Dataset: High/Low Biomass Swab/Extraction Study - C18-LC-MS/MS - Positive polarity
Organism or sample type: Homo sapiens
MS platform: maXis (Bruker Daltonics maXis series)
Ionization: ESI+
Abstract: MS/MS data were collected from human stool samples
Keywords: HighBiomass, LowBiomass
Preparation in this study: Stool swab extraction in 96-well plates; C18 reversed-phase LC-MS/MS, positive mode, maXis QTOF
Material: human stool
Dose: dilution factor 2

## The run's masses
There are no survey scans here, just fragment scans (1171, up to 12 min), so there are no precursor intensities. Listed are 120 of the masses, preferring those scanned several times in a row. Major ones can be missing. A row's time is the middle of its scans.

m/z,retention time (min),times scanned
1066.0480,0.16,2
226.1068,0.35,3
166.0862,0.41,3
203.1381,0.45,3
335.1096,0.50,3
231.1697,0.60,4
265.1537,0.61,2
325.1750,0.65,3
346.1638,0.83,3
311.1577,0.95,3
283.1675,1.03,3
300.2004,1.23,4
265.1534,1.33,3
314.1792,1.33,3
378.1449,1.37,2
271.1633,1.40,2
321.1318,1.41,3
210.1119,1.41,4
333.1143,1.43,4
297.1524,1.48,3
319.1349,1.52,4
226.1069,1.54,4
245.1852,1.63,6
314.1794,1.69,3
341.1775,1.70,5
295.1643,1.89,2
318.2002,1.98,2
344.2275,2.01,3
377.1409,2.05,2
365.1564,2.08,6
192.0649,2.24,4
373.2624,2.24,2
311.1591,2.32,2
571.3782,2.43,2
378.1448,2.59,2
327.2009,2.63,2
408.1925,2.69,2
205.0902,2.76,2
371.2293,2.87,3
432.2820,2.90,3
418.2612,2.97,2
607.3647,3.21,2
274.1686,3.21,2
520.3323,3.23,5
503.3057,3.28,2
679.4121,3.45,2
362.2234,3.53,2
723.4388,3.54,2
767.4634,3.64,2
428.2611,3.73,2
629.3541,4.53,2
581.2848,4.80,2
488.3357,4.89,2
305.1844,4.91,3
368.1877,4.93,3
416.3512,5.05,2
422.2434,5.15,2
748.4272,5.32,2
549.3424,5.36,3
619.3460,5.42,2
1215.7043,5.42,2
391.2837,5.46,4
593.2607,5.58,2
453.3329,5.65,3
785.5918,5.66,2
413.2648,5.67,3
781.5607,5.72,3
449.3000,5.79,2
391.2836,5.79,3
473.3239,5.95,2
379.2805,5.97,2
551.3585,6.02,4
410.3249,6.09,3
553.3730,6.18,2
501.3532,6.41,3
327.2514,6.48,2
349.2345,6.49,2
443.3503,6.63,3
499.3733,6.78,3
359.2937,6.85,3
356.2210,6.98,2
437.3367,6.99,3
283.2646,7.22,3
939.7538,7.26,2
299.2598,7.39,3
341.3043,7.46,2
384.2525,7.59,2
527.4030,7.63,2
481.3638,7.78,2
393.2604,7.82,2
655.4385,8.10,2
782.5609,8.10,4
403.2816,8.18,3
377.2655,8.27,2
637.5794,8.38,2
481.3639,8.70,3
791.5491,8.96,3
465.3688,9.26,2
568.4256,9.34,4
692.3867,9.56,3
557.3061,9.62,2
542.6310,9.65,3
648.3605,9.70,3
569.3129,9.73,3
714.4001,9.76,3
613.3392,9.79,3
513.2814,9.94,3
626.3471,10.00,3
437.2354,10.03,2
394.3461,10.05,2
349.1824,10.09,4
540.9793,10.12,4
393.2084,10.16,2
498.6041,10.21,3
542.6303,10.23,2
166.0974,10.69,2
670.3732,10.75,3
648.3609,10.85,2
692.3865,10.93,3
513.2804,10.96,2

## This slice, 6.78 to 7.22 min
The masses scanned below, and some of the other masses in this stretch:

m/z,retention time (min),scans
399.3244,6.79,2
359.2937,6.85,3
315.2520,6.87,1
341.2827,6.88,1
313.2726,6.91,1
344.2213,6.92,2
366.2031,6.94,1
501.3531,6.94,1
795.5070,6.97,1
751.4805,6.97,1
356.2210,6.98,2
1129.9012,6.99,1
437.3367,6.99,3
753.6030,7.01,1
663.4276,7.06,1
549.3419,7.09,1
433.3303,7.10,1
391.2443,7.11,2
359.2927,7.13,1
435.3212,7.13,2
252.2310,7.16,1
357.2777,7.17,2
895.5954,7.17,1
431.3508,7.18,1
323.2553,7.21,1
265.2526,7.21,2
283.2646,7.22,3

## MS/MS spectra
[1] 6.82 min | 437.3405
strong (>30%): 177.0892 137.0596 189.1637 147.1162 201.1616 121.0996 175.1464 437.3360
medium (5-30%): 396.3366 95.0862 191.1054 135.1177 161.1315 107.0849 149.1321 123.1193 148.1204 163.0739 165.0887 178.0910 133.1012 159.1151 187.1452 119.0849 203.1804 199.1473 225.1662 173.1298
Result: The ion is C30H45O2+.

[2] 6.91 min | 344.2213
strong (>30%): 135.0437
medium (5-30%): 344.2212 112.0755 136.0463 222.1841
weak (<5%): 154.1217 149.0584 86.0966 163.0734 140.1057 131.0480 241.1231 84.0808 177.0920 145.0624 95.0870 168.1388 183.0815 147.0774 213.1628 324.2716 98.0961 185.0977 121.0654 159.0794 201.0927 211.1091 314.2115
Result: [M+H]+, C21H29NO3, O=C(CCCCCCC=Cc1ccc2c(c1)OCO2)N1CCCCC1, Piperolein B [level 2].
Assigned peaks:
84.0808: C5H10N+ tetrahydropyridinium (piperidine type)
86.0966: C5H12N+
98.0961: C6H12N+
112.0755: C6H10NO+
131.0480: C9H7O+
135.0437: C8H7O2+
140.1057: C8H14NO+
154.1217: C9H16NO+
222.1841: C14H24NO+
344.2212: precursor

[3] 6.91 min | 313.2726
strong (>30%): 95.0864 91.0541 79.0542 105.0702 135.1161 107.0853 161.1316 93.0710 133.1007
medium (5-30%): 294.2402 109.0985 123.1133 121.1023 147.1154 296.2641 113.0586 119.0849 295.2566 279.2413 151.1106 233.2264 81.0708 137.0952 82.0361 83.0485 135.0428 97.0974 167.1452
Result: Best ion formula, uncertain: C19H37O3+.

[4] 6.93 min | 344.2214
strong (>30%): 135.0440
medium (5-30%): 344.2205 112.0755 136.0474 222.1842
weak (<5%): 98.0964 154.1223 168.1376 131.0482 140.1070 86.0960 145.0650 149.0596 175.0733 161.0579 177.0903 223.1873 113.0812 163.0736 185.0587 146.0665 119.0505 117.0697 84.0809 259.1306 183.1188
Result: [M+H]+, C21H29NO3, O=C(CCCCCCC=Cc1ccc2c(c1)OCO2)N1CCCCC1, Piperolein B [level 2].
Assigned peaks:
84.0809: C5H10N+ tetrahydropyridinium (piperidine type)
86.0960: C5H12N+
98.0964: C6H12N+
112.0755: C6H10NO+
117.0697: C9H9+
131.0482: C9H7O+
135.0440: C8H7O2+
140.1070: C8H14NO+
145.0650: C10H9O+
154.1223: C9H16NO+
222.1842: C14H24NO+
344.2205: precursor

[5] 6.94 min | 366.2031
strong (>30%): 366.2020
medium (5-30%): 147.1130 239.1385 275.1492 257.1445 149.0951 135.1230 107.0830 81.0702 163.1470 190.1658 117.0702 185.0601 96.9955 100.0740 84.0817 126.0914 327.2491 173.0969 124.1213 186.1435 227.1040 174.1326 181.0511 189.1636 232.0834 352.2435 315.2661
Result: Comes out with scan 2, and together they fit one molecule, C21H29NO3, as [M+H]+ there and [M+Na]+ here. So this ion is probably C21H29NNaO3+.

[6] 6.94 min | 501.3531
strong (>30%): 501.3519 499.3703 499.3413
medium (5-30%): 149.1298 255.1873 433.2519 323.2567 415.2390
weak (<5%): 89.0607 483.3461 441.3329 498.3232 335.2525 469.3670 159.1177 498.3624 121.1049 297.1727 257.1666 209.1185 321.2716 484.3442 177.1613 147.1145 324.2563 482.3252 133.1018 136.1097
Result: Best ion formula, uncertain: C29H50NaO5+. This spectrum alone may not be enough to confirm it.

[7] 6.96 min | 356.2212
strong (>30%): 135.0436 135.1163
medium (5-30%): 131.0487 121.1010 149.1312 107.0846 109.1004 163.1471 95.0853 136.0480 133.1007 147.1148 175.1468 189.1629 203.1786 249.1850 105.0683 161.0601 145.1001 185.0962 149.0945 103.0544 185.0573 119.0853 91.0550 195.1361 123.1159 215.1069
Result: Best ion formula, uncertain: C22H30NO3+.
Assigned peaks:
95.0853: C7H11+
103.0544: C8H7+
107.0846: C8H11+
109.1004: C8H13+
119.0853: C9H11+
121.1010: C9H13+
123.1159: C9H15+
131.0487: C9H7O+
133.1007: C10H13+
135.0436: C8H7O2+
135.1163: C10H15+
145.1001: C11H13+
149.0945: C10H13O+
149.1312: C11H17+
161.0601: C10H9O2+
163.1471: C12H19+
175.1468: C13H19+
185.0962: C13H13O+
189.1629: C14H21+
203.1786: C15H23+
249.1850: C16H25O2+

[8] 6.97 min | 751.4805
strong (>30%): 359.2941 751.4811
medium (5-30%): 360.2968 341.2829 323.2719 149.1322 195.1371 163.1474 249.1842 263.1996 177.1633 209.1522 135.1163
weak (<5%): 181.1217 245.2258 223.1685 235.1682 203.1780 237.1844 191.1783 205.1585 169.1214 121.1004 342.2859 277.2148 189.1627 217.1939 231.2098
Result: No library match. Formula: undetermined. Low-mass fragments fit 163.1474 C12H19+, 149.1322 C11H17+, 135.1163 C10H15+.

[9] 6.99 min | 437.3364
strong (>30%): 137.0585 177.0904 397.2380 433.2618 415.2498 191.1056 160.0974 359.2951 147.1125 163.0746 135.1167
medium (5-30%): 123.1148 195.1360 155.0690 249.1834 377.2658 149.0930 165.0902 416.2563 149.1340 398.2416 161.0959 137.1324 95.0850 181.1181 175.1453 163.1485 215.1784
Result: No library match. Formula: undetermined. Low-mass fragments fit 147.1125 C6H15N2O2+, 137.1324 C10H17+, 135.1167 C10H15+, 95.0850 C7H11+.

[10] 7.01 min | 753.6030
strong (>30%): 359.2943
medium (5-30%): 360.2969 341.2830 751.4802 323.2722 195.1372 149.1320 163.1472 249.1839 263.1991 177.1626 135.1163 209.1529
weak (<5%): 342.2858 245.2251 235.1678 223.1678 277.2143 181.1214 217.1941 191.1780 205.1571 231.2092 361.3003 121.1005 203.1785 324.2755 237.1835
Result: The ion is C48H81O6+.
Assigned peaks:
135.1163: C10H15+
149.1320: C11H17+
163.1472: C12H19+
177.1626: C13H21+
195.1372: C12H19O2+
209.1529: C13H21O2+
249.1839: C16H25O2+
263.1991: C17H27O2+
323.2722: C24H35+
341.2830: C24H37O+
359.2943: C24H39O2+

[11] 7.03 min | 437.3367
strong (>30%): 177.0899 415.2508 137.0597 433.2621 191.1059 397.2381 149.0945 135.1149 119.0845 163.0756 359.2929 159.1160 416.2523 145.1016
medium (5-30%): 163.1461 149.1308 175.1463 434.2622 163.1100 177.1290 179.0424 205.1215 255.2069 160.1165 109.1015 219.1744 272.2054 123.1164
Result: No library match. Formula: undetermined. Low-mass fragments fit 159.1160 C12H15+, 137.0597 C8H9O2+, 123.1164 C9H15+, 119.0845 C9H11+, 109.1015 C8H13+.

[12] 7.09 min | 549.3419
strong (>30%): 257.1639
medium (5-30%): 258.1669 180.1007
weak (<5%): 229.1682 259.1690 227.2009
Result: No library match. Tentative formulas, best first: C32H45N4O4+ 0.11.

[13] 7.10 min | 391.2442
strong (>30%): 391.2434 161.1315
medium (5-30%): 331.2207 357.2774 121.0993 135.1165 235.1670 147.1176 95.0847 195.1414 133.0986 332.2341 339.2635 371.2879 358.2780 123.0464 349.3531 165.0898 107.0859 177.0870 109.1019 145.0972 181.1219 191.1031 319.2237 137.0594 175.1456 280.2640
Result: Likely formula C21H36O5 ([M+Na]+, ion C21H36NaO5+).
Assigned peaks:
95.0847: C7H11+
107.0859: C8H11+
135.1165: C10H15+
137.0594: C8H9O2+
161.1315: C12H17+
165.0898: C10H13O2+
177.0870: C9H14NaO2+
181.1219: C11H17O2+
191.1031: C10H16NaO2+
235.1670: C13H24NaO2+
319.2237: C18H32NaO3+ (C3H4O2 lost)
332.2341: C21H32O3+•
391.2434: precursor
Candidates for C21H36O5 [M+Na]+, with the chance of each:
0.10 Beta-Cortol, CC12CCC(O)CC1CCC1C2C(O)CC2(C)C1CCC2(O)C(O)CO
0.90 other

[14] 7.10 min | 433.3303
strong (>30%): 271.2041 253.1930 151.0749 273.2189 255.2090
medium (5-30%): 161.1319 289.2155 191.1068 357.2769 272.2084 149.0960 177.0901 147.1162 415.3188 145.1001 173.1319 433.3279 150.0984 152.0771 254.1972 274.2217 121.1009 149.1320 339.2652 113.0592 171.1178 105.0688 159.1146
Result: The ion is C27H45O4+.
Assigned peaks:
105.0688: C8H9+
113.0592: C6H9O2+
121.1009: C9H13+
145.1001: C11H13+
147.1162: C11H15+
149.0960: C10H13O+
149.1320: C11H17+
151.0749: C9H11O2+
161.1319: C12H17+
173.1319: C13H17+
177.0901: C11H13O2+
191.1068: C12H15O2+
255.2090: C19H27+
271.2041: C19H27O+
289.2155: C19H29O2+
357.2769: C24H37O2+ (C3H8O2 lost)
415.3188: C27H43O3+ (H2O lost)
433.3279: precursor

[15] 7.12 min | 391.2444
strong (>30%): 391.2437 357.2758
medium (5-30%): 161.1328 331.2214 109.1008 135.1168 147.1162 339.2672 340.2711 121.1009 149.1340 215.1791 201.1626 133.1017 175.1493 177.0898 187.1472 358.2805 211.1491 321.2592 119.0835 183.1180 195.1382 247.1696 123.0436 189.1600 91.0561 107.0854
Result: Best ion formula, uncertain: C21H36NaO5+.

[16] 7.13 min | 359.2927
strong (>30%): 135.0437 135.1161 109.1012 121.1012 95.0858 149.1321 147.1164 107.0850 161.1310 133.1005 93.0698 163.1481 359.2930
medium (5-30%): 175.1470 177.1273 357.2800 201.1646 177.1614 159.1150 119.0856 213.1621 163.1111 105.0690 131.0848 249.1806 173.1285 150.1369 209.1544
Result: The ion is C24H39O2+.
Assigned peaks:
93.0698: C7H9+
95.0858: C7H11+
105.0690: C8H9+
107.0850: C8H11+
109.1012: C8H13+
119.0856: C9H11+
121.1012: C9H13+
131.0848: C10H11+
133.1005: C10H13+
135.0437: C8H7O2+
135.1161: C10H15+
147.1164: C11H15+
149.1321: C11H17+
161.1310: C12H17+
163.1111: C11H15O+
163.1481: C12H19+
175.1470: C13H19+
177.1273: C12H17O+
213.1621: C16H21+
359.2930: precursor

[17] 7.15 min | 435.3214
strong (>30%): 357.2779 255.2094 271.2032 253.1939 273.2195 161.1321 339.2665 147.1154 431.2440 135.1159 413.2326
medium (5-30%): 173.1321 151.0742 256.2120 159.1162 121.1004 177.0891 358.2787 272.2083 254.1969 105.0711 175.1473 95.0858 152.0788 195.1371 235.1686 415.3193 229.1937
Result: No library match. Formula: undetermined. Low-mass fragments fit 173.1321 C13H17+, 161.1321 C12H17+, 159.1162 C12H15+, 135.1159 C10H15+, 121.1004 C9H13+, 95.0858 C7H11+.

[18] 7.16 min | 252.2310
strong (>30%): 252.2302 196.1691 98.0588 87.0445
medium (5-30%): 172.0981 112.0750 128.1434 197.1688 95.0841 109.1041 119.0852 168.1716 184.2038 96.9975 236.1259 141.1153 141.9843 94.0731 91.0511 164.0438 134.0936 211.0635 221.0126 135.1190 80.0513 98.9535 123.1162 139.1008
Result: Best ion formula, uncertain: C16H30NO+.

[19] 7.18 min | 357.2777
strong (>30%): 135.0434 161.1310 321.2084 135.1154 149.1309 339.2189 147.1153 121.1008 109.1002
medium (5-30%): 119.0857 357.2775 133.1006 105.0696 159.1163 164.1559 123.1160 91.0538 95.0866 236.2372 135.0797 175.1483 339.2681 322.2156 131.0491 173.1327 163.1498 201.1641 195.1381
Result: The ion is C24H37O2+.
Assigned peaks:
91.0538: C7H7+
105.0696: C8H9+
109.1002: C8H13+
119.0857: C9H11+
121.1008: C9H13+
123.1160: C9H15+
131.0491: C9H7O+
133.1006: C10H13+
135.0434: C8H7O2+
135.0797: C9H11O+
135.1154: C10H15+
147.1153: C11H15+
159.1163: C12H15+
161.1310: C12H17+
173.1327: C13H17+
175.1483: C13H19+
195.1381: C12H19O2+
339.2681: C24H35O+ (H2O lost)
357.2775: precursor

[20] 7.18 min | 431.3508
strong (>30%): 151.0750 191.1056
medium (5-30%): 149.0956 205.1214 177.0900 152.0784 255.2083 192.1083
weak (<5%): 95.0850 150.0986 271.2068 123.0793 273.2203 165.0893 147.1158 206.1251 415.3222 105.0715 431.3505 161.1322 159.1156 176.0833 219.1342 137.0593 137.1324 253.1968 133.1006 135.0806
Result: Best ion formula, uncertain: C28H47O3+.
Assigned peaks:
95.0850: C7H11+
149.0956: C10H13O+
151.0750: C9H11O2+
177.0900: C11H13O2+
191.1056: C12H15O2+
205.1214: C13H17O2+
431.3505: precursor

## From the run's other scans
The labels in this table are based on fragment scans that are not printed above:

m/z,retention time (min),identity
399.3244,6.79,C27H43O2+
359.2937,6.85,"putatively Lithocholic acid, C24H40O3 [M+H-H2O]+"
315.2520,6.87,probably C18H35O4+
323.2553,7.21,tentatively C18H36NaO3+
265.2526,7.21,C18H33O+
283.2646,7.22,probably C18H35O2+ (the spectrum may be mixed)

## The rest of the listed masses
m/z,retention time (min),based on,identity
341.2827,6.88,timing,probably [M+H-2H2O]+ of the molecule that gives 359.2937 (putatively Lithocholic acid)
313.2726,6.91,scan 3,tentatively C19H37O3+
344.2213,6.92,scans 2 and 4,"putatively Piperolein B, C21H29NO3 [M+H]+"
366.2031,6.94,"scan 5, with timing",probably [M+Na]+ of the molecule that gives 344.2213 (putatively Piperolein B)
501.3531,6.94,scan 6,tentatively C29H50NaO5+
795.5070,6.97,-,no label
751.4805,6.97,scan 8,no label
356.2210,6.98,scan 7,tentatively C22H30NO3+
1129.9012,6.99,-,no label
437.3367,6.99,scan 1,probably C30H45O2+
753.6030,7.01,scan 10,C48H81O6+
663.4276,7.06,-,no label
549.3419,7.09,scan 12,no label
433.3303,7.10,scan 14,C27H45O4+
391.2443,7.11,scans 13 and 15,probably C21H36O5 [M+Na]+
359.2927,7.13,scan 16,C24H39O2+
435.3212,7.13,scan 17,no label
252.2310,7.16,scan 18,tentatively C16H30NO+
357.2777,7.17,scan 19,C24H37O2+
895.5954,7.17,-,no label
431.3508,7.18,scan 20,tentatively C28H47O3+

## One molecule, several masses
- At 6.85 min, 2 masses probably come from one molecule, putatively Lithocholic acid (C24H40O3): 359.2937 [M+H-H2O]+ and 341.2827 [M+H-2H2O]+.
- At 6.92 min, 2 masses probably come from one molecule, putatively Piperolein B (C21H29NO3): 344.2213 [M+H]+ and 366.2031 [M+Na]+.